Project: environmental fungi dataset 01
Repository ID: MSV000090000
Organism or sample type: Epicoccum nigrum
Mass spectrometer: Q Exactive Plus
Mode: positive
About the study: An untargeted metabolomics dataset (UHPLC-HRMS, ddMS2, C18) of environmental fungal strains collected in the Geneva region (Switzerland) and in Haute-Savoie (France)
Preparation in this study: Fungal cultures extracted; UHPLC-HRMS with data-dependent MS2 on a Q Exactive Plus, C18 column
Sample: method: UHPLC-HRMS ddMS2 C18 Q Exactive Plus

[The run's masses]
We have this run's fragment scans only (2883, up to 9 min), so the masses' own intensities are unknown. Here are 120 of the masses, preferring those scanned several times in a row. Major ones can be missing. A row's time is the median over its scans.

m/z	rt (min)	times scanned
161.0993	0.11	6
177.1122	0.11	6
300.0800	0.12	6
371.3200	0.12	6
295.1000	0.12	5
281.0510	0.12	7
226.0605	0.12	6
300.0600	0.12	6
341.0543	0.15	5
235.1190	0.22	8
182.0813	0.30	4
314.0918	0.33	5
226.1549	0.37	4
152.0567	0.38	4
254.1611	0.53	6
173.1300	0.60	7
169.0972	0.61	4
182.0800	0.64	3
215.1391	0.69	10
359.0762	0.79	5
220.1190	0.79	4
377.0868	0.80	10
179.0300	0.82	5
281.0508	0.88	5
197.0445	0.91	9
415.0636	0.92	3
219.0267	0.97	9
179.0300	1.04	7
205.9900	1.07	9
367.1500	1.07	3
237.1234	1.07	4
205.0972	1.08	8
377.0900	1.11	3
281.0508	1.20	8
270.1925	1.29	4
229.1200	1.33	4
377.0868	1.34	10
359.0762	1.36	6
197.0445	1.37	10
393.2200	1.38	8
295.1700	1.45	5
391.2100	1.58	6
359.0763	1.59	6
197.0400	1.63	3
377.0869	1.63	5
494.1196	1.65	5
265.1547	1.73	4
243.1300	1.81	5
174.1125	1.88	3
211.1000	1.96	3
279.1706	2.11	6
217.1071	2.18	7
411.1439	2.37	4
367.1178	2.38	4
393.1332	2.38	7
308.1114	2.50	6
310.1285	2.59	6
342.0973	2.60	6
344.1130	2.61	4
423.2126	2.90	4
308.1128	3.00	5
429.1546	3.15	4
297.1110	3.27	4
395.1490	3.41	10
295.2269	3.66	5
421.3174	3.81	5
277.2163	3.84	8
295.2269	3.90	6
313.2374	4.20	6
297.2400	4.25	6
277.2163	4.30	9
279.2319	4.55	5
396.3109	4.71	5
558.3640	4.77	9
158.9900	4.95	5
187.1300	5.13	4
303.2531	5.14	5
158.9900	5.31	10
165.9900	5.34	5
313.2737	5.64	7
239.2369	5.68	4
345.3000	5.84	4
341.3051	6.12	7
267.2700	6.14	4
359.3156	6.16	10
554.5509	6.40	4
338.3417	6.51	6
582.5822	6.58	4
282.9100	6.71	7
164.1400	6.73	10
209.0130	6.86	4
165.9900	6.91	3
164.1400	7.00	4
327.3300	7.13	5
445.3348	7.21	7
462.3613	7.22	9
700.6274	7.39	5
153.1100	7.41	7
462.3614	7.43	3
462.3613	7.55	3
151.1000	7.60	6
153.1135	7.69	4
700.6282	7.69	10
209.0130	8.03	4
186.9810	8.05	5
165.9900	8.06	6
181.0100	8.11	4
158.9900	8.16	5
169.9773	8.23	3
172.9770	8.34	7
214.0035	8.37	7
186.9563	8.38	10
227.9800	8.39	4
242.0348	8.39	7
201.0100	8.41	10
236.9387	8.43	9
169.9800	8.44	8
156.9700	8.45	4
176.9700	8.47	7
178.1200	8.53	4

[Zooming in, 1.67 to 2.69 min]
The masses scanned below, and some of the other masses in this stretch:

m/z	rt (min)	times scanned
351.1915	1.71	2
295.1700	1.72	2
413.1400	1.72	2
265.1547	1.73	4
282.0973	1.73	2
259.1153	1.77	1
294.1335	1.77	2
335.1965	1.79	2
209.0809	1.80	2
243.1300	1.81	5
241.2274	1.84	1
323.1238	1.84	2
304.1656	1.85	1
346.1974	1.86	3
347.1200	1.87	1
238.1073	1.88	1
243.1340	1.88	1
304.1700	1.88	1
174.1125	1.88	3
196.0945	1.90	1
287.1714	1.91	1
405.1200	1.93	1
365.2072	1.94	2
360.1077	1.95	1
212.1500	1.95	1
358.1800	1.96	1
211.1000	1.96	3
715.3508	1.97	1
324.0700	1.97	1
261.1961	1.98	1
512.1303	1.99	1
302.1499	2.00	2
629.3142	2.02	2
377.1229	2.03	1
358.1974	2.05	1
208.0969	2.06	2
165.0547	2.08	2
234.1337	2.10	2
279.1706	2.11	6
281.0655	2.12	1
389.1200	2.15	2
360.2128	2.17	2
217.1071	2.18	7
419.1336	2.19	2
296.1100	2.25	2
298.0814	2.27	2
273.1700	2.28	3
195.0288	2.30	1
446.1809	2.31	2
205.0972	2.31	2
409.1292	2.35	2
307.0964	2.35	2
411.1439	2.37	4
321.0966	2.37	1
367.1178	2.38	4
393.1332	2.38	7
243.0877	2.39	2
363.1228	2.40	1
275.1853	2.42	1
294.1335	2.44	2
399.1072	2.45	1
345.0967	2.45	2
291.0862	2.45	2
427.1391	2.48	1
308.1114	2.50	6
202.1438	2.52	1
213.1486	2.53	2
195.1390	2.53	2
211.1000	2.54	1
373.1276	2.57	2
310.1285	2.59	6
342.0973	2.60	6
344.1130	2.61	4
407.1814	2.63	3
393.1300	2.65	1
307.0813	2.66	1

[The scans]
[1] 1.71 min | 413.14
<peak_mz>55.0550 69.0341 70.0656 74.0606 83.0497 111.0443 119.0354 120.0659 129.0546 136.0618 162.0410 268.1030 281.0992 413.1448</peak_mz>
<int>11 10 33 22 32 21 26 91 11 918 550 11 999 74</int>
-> Level 3: C15H20N6O8 | [M+H]+ | N6-Threonylcarbamoyladenosine or isomer | CC(O)C(NC(=O)Nc1ncnc2c1ncn2C1OC(CO)C(O)C1O)C(=O)O. (Nucleosides, nucleotides, and analogues > Purine nucleosides).
Assigned peaks: 74.0606 = C3H8NO+; 119.0354 = C5H3N4+; 120.0659 = C4H10NO3+; 136.0618 = C5H6N5+; 281.0992 = C10H13N6O4+; 413.1448 = precursor

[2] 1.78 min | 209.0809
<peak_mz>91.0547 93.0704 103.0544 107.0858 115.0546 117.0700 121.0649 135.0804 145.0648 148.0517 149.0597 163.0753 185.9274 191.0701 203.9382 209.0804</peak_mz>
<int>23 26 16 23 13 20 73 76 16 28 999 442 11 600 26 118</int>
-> Level 3: C11H12O4 | [M+H]+ | 5-(3,4-Dihydroxybenzyl)-4,5-dihydrofuran-2(3H)-one or isomer | O=C1CCC(Cc2ccc(O)c(O)c2)O1. Class: Benzenoids > Phenols.
Assigned peaks: 103.0544 = C8H7+; 121.0649 = C8H9O+ loss of C3H4O3; 135.0804 = C9H11O+ loss of C2H2O3; 149.0597 = C9H9O2+ loss of C2H4O2; 163.0753 = C10H11O2+ loss of CH2O2; 191.0701 = C11H11O3+ loss of H2O; 209.0804 = precursor

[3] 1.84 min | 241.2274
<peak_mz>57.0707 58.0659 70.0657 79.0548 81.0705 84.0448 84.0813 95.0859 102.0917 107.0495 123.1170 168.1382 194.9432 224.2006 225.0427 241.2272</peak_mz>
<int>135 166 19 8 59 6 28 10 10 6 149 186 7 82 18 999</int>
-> Fragments with one fitting formula: 168.1382 C10H18NO+, 123.1170 C9H15+, 102.0917 C5H12NO+, 95.0859 C7H11+, 84.0813 C5H10N+, 81.0705 C6H9+, 70.0657 C4H8N+.

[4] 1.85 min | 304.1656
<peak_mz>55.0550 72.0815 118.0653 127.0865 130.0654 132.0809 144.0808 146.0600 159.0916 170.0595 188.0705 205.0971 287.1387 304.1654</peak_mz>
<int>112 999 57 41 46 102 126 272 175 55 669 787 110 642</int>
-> Fragments with one fitting formula: 159.0916 C10H11N2+, 146.0600 C9H8NO+, 144.0808 C10H10N+, 132.0809 C9H10N+, 118.0653 C8H8N+. Commonly read as 159.0916 (tryptophan immonium), though other structures fit.

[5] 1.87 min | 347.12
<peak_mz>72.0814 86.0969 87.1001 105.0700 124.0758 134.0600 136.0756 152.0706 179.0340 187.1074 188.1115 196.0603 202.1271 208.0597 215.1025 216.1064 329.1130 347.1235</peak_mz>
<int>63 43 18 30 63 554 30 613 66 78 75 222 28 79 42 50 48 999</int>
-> Fragments with one fitting formula: 152.0706 C8H10NO2+, 134.0600 C8H8NO+, 124.0758 C7H10NO+, 86.0969 C5H12N+, 72.0814 C4H10N+.

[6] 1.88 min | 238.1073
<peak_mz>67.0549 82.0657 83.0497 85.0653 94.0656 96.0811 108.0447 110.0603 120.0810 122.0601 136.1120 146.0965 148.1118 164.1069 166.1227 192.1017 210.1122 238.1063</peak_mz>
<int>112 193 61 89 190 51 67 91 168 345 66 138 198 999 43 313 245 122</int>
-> Fragments with one fitting formula: 164.1069 C10H14NO+, 146.0965 C10H12N+, 136.1120 C9H14N+, 122.0601 C7H8NO+, 120.0810 C8H10N+, 110.0603 C6H8NO+, 108.0447 C6H6NO+, 96.0811 C6H10N+, 94.0656 C6H8N+, 85.0653 C5H9O+, 83.0497 C5H7O+, 82.0657 C5H8N+. Commonly read as 120.0810 (phenylalanine immonium), though other structures fit.

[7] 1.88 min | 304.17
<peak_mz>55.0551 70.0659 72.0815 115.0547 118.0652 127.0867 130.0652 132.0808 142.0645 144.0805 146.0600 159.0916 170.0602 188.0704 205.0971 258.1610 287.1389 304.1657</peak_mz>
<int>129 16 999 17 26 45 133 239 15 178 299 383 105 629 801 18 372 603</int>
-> Fragments with one fitting formula: 146.0600 C9H8NO+, 132.0808 C9H10N+, 130.0652 C9H8N+.

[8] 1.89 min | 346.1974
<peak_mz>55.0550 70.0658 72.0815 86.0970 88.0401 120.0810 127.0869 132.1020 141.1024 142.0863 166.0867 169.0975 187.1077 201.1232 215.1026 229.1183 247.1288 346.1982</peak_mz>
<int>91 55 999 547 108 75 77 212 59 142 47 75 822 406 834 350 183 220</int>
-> Fragments with one fitting formula: 169.0975 C8H13N2O2+, 142.0863 C7H12NO2+, 141.1024 C7H13N2O+, 132.1020 C6H14NO2+, 127.0869 C6H11N2O+, 120.0810 C8H10N+, 86.0970 C5H12N+. Commonly read as 86.0970 (leucine or isoleucine immonium), though other structures fit.

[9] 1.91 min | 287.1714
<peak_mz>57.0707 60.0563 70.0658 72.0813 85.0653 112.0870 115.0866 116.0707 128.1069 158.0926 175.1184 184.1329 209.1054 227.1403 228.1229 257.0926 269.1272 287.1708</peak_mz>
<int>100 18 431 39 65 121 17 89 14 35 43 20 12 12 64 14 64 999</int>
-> Fragments with one fitting formula: 158.0926 C6H12N3O2+, 116.0707 C5H10NO2+, 112.0870 C5H10N3+, 85.0653 C5H9O+, 72.0813 C4H10N+.

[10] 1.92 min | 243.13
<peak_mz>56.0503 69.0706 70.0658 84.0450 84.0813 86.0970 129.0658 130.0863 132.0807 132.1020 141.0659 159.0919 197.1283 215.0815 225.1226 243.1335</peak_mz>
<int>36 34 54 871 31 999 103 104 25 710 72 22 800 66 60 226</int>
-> Fragments with one fitting formula: 132.1020 C6H14NO2+, 130.0863 C6H12NO2+, 84.0450 C4H6NO+. Commonly read as 84.0450 (glutamate or glutamine fragment), though other structures fit.

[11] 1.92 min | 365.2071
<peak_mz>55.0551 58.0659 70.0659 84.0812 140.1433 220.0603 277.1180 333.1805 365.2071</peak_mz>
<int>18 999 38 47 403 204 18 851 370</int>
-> Fragments with one fitting formula: 140.1433 C9H18N+.

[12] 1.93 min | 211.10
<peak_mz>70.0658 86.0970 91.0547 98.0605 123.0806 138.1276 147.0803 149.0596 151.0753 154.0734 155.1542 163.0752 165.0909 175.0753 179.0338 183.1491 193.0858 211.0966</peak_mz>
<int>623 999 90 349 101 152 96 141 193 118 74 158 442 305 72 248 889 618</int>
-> Fragments with one fitting formula: 91.0547 C7H7+.

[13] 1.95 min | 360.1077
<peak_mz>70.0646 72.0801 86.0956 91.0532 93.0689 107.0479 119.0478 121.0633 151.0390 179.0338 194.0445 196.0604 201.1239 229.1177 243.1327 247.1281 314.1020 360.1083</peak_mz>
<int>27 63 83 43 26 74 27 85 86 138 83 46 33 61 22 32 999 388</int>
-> Fragments with one fitting formula: 151.0390 C8H7O3+.

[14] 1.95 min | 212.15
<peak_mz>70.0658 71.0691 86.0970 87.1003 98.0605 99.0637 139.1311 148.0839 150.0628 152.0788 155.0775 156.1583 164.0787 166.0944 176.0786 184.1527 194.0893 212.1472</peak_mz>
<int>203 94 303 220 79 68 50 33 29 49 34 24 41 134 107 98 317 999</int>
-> Not annotated.

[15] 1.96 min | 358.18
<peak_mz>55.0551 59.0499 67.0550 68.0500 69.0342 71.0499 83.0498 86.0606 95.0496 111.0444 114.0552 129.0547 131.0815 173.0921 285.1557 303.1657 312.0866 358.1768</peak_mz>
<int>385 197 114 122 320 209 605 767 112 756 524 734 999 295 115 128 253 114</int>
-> Fragments with one fitting formula: 173.0921 C7H13N2O3+, 131.0815 C5H11N2O2+, 129.0547 C6H9O3+, 114.0552 C5H8NO2+, 111.0444 C6H7O2+, 95.0496 C6H7O+, 86.0606 C4H8NO+, 68.0500 C4H6N+.

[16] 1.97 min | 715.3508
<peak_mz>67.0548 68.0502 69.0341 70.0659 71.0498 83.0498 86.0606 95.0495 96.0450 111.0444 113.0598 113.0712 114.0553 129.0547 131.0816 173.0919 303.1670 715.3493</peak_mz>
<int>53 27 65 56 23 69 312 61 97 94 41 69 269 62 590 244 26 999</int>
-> Fragments with one fitting formula: 173.0919 C7H13N2O3+, 131.0816 C5H11N2O2+, 129.0547 C6H9O3+, 114.0553 C5H8NO2+, 113.0712 C5H9N2O+, 113.0598 C6H9O2+, 111.0444 C6H7O2+, 96.0450 C5H6NO+, 95.0495 C6H7O+, 86.0606 C4H8NO+.

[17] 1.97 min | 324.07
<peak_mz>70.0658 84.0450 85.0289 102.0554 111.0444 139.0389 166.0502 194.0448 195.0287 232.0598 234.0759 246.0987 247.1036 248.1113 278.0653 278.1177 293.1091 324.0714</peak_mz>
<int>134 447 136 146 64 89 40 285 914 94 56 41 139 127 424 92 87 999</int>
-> Fragments with one fitting formula: 139.0389 C7H7O3+, 111.0444 C6H7O2+, 102.0554 C4H8NO2+, 85.0289 C4H5O2+, 84.0450 C4H6NO+. Commonly read as 84.0450 (glutamate or glutamine fragment), though other structures fit.

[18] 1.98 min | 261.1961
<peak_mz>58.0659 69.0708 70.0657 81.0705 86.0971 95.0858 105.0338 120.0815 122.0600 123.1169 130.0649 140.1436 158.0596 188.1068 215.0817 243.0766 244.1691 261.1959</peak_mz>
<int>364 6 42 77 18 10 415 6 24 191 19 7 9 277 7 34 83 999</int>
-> Fragments with one fitting formula: 123.1169 C9H15+, 122.0600 C7H8NO+, 81.0705 C6H9+, 70.0657 C4H8N+.

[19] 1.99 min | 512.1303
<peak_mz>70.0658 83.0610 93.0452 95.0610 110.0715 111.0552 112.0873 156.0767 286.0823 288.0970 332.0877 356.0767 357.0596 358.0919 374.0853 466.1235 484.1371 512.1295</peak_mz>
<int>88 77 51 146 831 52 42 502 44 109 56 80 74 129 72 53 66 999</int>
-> Fragments with one fitting formula: 156.0767 C6H10N3O2+, 112.0873 C5H10N3+, 111.0552 C5H7N2O+, 110.0715 C5H8N3+, 95.0610 C5H7N2+, 93.0452 C5H5N2+, 83.0610 C4H7N2+. Commonly read as 110.0715 (histidine immonium), though other structures fit.

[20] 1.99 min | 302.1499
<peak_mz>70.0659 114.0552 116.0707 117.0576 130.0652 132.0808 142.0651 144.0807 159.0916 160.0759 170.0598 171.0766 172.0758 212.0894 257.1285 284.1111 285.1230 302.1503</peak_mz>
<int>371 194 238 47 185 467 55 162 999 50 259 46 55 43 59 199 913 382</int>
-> Tentative: trp-pro (C16H19N3O3, [M+H]+), NC(Cc1c[nH]c2ccccc12)C(=O)N1CCCC1C(=O)O, or a close isomer. Compound class: Organic acids and derivatives / Carboxylic acids and derivatives.
Assigned peaks: 132.0808 = C9H10N+; 144.0807 = C10H10N+; 159.0916 = C10H11N2+; 170.0598 = C11H8NO+; 257.1285 = C15H17N2O2+ loss of CH3NO; 285.1230 = C16H17N2O3+ loss of NH3; 302.1503 = precursor

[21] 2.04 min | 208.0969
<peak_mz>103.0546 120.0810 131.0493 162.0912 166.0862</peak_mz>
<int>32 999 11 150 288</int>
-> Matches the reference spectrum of N-acetylphenylalanine. Formula C11H13NO3, ion [M+H]+, structure CC(=O)NC(Cc1ccccc1)C(=O)O. Class: Organic acids and derivatives / Carboxylic acids and derivatives.
Assigned peaks: 103.0546 = C8H7+; 120.0810 = C8H10N+ phenylalanine immonium; 131.0493 = C9H7O+ loss of C2H7NO2; 162.0912 = C10H12NO+ loss of CH2O2; 166.0862 = C9H12NO2+ loss of C2H2O

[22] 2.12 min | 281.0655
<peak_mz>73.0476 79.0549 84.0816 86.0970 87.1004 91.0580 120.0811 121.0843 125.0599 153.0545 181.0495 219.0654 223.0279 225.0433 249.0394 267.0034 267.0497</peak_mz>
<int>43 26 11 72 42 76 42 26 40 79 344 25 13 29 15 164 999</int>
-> Fragments with one fitting formula: 153.0545 C8H9O3+.

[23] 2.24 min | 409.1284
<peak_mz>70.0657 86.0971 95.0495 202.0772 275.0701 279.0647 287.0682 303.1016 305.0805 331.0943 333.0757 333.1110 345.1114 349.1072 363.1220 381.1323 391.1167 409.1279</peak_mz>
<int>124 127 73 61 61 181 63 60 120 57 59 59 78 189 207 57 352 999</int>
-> Fragments with one fitting formula: 95.0495 C6H7O+, 70.0657 C4H8N+. Commonly read as 70.0657 (proline immonium), though other structures fit.

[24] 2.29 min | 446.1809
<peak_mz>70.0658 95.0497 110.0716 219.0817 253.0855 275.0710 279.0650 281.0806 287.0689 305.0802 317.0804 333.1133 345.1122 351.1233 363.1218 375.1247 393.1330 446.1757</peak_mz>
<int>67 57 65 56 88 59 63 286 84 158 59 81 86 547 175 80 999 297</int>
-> Fragments with one fitting formula: 110.0716 C5H8N3+, 95.0497 C6H7O+.

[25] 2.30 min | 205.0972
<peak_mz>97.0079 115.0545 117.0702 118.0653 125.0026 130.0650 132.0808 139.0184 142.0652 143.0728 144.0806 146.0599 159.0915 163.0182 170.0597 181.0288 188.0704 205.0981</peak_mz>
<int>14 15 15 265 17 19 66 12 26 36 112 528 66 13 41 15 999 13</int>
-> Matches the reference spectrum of Tryptophan. Formula C11H12N2O2, ion [M+H]+, structure NC(Cc1c[nH]c2ccccc12)C(=O)O. Alternative with the same formula: O=C(O)CNCc1c[nH]c2ccccc12. (Indoles and derivatives).
Assigned peaks: 115.0545 = C9H7+ loss of C2H6N2O2; 117.0702 = C9H9+ loss of C2H4N2O2; 118.0653 = C8H8N+ loss of C3H5NO2; 130.0650 = C9H8N+ loss of C2H5NO2; 132.0808 = C9H10N+ loss of C2H3NO2; 142.0652 = C10H8N+ loss of CH5NO2; 144.0806 = C10H10N+ loss of CH3NO2; 146.0599 = C9H8NO+ loss of C2H5NO; 159.0915 = C10H11N2+ loss of CH2O2; 170.0597 = C11H8NO+ loss of H2O + NH3; 188.0704 = C11H10NO2+ loss of NH3; 205.0981 = precursor

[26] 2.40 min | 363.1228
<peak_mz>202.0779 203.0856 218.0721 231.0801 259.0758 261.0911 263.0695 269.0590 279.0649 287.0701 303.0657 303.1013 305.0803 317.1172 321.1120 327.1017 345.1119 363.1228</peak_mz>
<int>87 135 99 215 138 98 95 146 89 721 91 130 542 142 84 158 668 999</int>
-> No confident match or formula.

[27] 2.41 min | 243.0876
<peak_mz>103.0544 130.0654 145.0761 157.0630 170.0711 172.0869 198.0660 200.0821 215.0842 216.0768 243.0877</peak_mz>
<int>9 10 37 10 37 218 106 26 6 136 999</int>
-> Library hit: lumichrome; C12H10N4O2; [M+H]+; Cc1cc2nc3nc(O)nc(O)c3nc2cc1C. (Pteridines and derivatives).
Assigned peaks: 103.0544 = C8H7+; 130.0654 = C9H8N+; 145.0761 = C9H9N2+ loss of C3H2N2O2; 170.0711 = C10H8N3+ loss of C2H3NO2; 172.0869 = C10H10N3+ loss of C2HNO2; 198.0660 = C11H8N3O+ loss of CH3NO; 200.0821 = C11H10N3O+ loss of HNCO; 216.0768 = C11H10N3O2+ loss of HCN; 243.0877 = precursor

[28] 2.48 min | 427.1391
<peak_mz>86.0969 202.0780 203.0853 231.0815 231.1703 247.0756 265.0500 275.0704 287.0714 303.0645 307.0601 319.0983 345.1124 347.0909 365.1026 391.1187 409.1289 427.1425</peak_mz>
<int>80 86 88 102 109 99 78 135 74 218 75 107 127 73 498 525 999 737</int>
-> Fragments with one fitting formula: 86.0969 C5H12N+.

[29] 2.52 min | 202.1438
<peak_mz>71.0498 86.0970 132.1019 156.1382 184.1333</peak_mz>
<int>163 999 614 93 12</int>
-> [M+H]+ of C4:0 N-Acyl Leucine (C10H19NO3); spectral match. CCCC(=O)NC(CC(C)C)C(=O)O Ambiguous: CCCC(=O)NC(C(=O)O)C(C)CC fits too.
Assigned peaks: 71.0498 = C4H7O+; 86.0970 = C5H12N+; 132.1019 = C6H14NO2+ loss of C4H6O; 156.1382 = C9H18NO+ loss of CH2O2; 184.1333 = C10H18NO2+ loss of H2O

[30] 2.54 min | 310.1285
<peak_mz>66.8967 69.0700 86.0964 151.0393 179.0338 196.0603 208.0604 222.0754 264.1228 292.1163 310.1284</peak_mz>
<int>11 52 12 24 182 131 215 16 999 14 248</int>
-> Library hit: CCC(C)C(C(=O)O)N1Cc2c(O)c(O)c(O)c(C)c2C1=O; C15H19NO6; [M+H]+. Ambiguous: Cc1c(O)c(O)c(O)c2c1CN(C(CC(C)C)C(=O)O)C2=O fits too.
Assigned peaks: 69.0700 = C5H9+; 179.0338 = C9H7O4+; 196.0603 = C9H10NO4+; 208.0604 = C10H10NO4+; 264.1228 = C14H18NO4+ loss of CH2O2; 310.1284 = precursor

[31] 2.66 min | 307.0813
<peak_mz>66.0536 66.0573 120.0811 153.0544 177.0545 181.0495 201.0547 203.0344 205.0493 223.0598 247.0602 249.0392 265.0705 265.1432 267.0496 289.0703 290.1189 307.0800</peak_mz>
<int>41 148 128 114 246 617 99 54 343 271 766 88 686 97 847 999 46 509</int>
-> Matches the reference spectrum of 6,8-dihydroxy-7-[(2R,4R)-4-methoxy-5-oxooxolan-2-yl]-3-methylisochromen-1-one. Formula C15H14O7, ion [M+H]+, structure COC1CC(c2c(O)cc3cc(C)oc(=O)c3c2O)OC1=O. (Phenylpropanoids and polyketides > Isocoumarins and derivatives).
Assigned peaks: 153.0544 = C8H9O3+; 177.0545 = C10H9O3+; 181.0495 = C9H9O4+; 201.0547 = C12H9O3+; 203.0344 = C11H7O4+; 205.0493 = C11H9O4+; 223.0598 = C11H11O5+ loss of C4H4O2; 247.0602 = C13H11O5+ loss of C2H4O2; 249.0392 = C12H9O6+ loss of C3H6O; 265.0705 = C13H13O6+ loss of C2H2O; 267.0496 = C12H11O7+ loss of C3H4; 289.0703 = C15H13O6+ loss of H2O; 307.0800 = precursor

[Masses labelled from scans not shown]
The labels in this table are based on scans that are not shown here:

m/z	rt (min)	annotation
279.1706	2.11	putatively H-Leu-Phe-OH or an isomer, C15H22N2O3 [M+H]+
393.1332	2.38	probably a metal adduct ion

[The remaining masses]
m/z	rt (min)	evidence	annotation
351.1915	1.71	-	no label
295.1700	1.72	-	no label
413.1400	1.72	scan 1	tentatively N6-Threonylcarbamoyladenosine or an isomer, C15H20N6O8 [M+H]+
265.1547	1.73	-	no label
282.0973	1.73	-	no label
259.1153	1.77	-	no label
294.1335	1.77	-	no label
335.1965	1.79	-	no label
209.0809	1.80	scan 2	tentatively 5-(3,4-Dihydroxybenzyl)-4,5-dihydrofuran-2(3H)-one or an isomer, C11H12O4 [M+H]+
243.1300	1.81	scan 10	no label
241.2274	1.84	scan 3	no label
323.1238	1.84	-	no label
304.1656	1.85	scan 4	no label
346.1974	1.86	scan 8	no label
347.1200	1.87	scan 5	no label
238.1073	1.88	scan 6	no label
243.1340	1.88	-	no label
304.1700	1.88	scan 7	no label
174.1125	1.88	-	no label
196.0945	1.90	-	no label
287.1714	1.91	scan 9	no label
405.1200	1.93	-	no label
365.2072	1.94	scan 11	no label
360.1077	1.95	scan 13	no label
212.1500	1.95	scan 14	no label
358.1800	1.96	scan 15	no label
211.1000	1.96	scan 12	no label
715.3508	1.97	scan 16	no label
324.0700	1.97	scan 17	no label
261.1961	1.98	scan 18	no label
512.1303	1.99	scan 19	no label
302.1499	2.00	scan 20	tentatively trp-pro or an isomer, C16H19N3O3 [M+H]+
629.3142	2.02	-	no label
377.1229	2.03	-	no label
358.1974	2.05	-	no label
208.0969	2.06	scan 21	putatively N-acetylphenylalanine, C11H13NO3 [M+H]+
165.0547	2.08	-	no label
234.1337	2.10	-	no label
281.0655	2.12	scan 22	no label
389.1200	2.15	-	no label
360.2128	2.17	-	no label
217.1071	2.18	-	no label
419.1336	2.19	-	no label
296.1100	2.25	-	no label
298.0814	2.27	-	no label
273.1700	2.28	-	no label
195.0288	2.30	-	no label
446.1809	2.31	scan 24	no label
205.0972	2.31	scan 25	putatively Tryptophan or an isomer, C11H12N2O2 [M+H]+
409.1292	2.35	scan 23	no label
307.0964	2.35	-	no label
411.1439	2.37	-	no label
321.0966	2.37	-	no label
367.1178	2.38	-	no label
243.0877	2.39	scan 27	putatively lumichrome, C12H10N4O2 [M+H]+
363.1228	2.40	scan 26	no label
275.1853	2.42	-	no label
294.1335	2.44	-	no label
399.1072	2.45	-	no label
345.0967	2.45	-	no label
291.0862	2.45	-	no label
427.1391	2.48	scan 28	no label
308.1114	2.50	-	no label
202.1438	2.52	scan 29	putatively C4:0 N-Acyl Leucine or an isomer, C10H19NO3 [M+H]+
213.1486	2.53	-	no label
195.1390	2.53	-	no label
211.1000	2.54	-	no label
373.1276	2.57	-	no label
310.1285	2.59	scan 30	putatively CCC(C)C(C(=O)O)N1Cc2c(O)c(O)c(O)c(C)c2C1=O or an isomer, C15H19NO6 [M+H]+
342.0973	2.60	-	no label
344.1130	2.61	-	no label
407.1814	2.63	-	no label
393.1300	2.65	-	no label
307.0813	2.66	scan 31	putatively 6,8-dihydroxy-7-[(2R,4R)-4-methoxy-5-oxooxolan-2-yl]-3-methylisochromen-1-one, C15H14O7 [M+H]+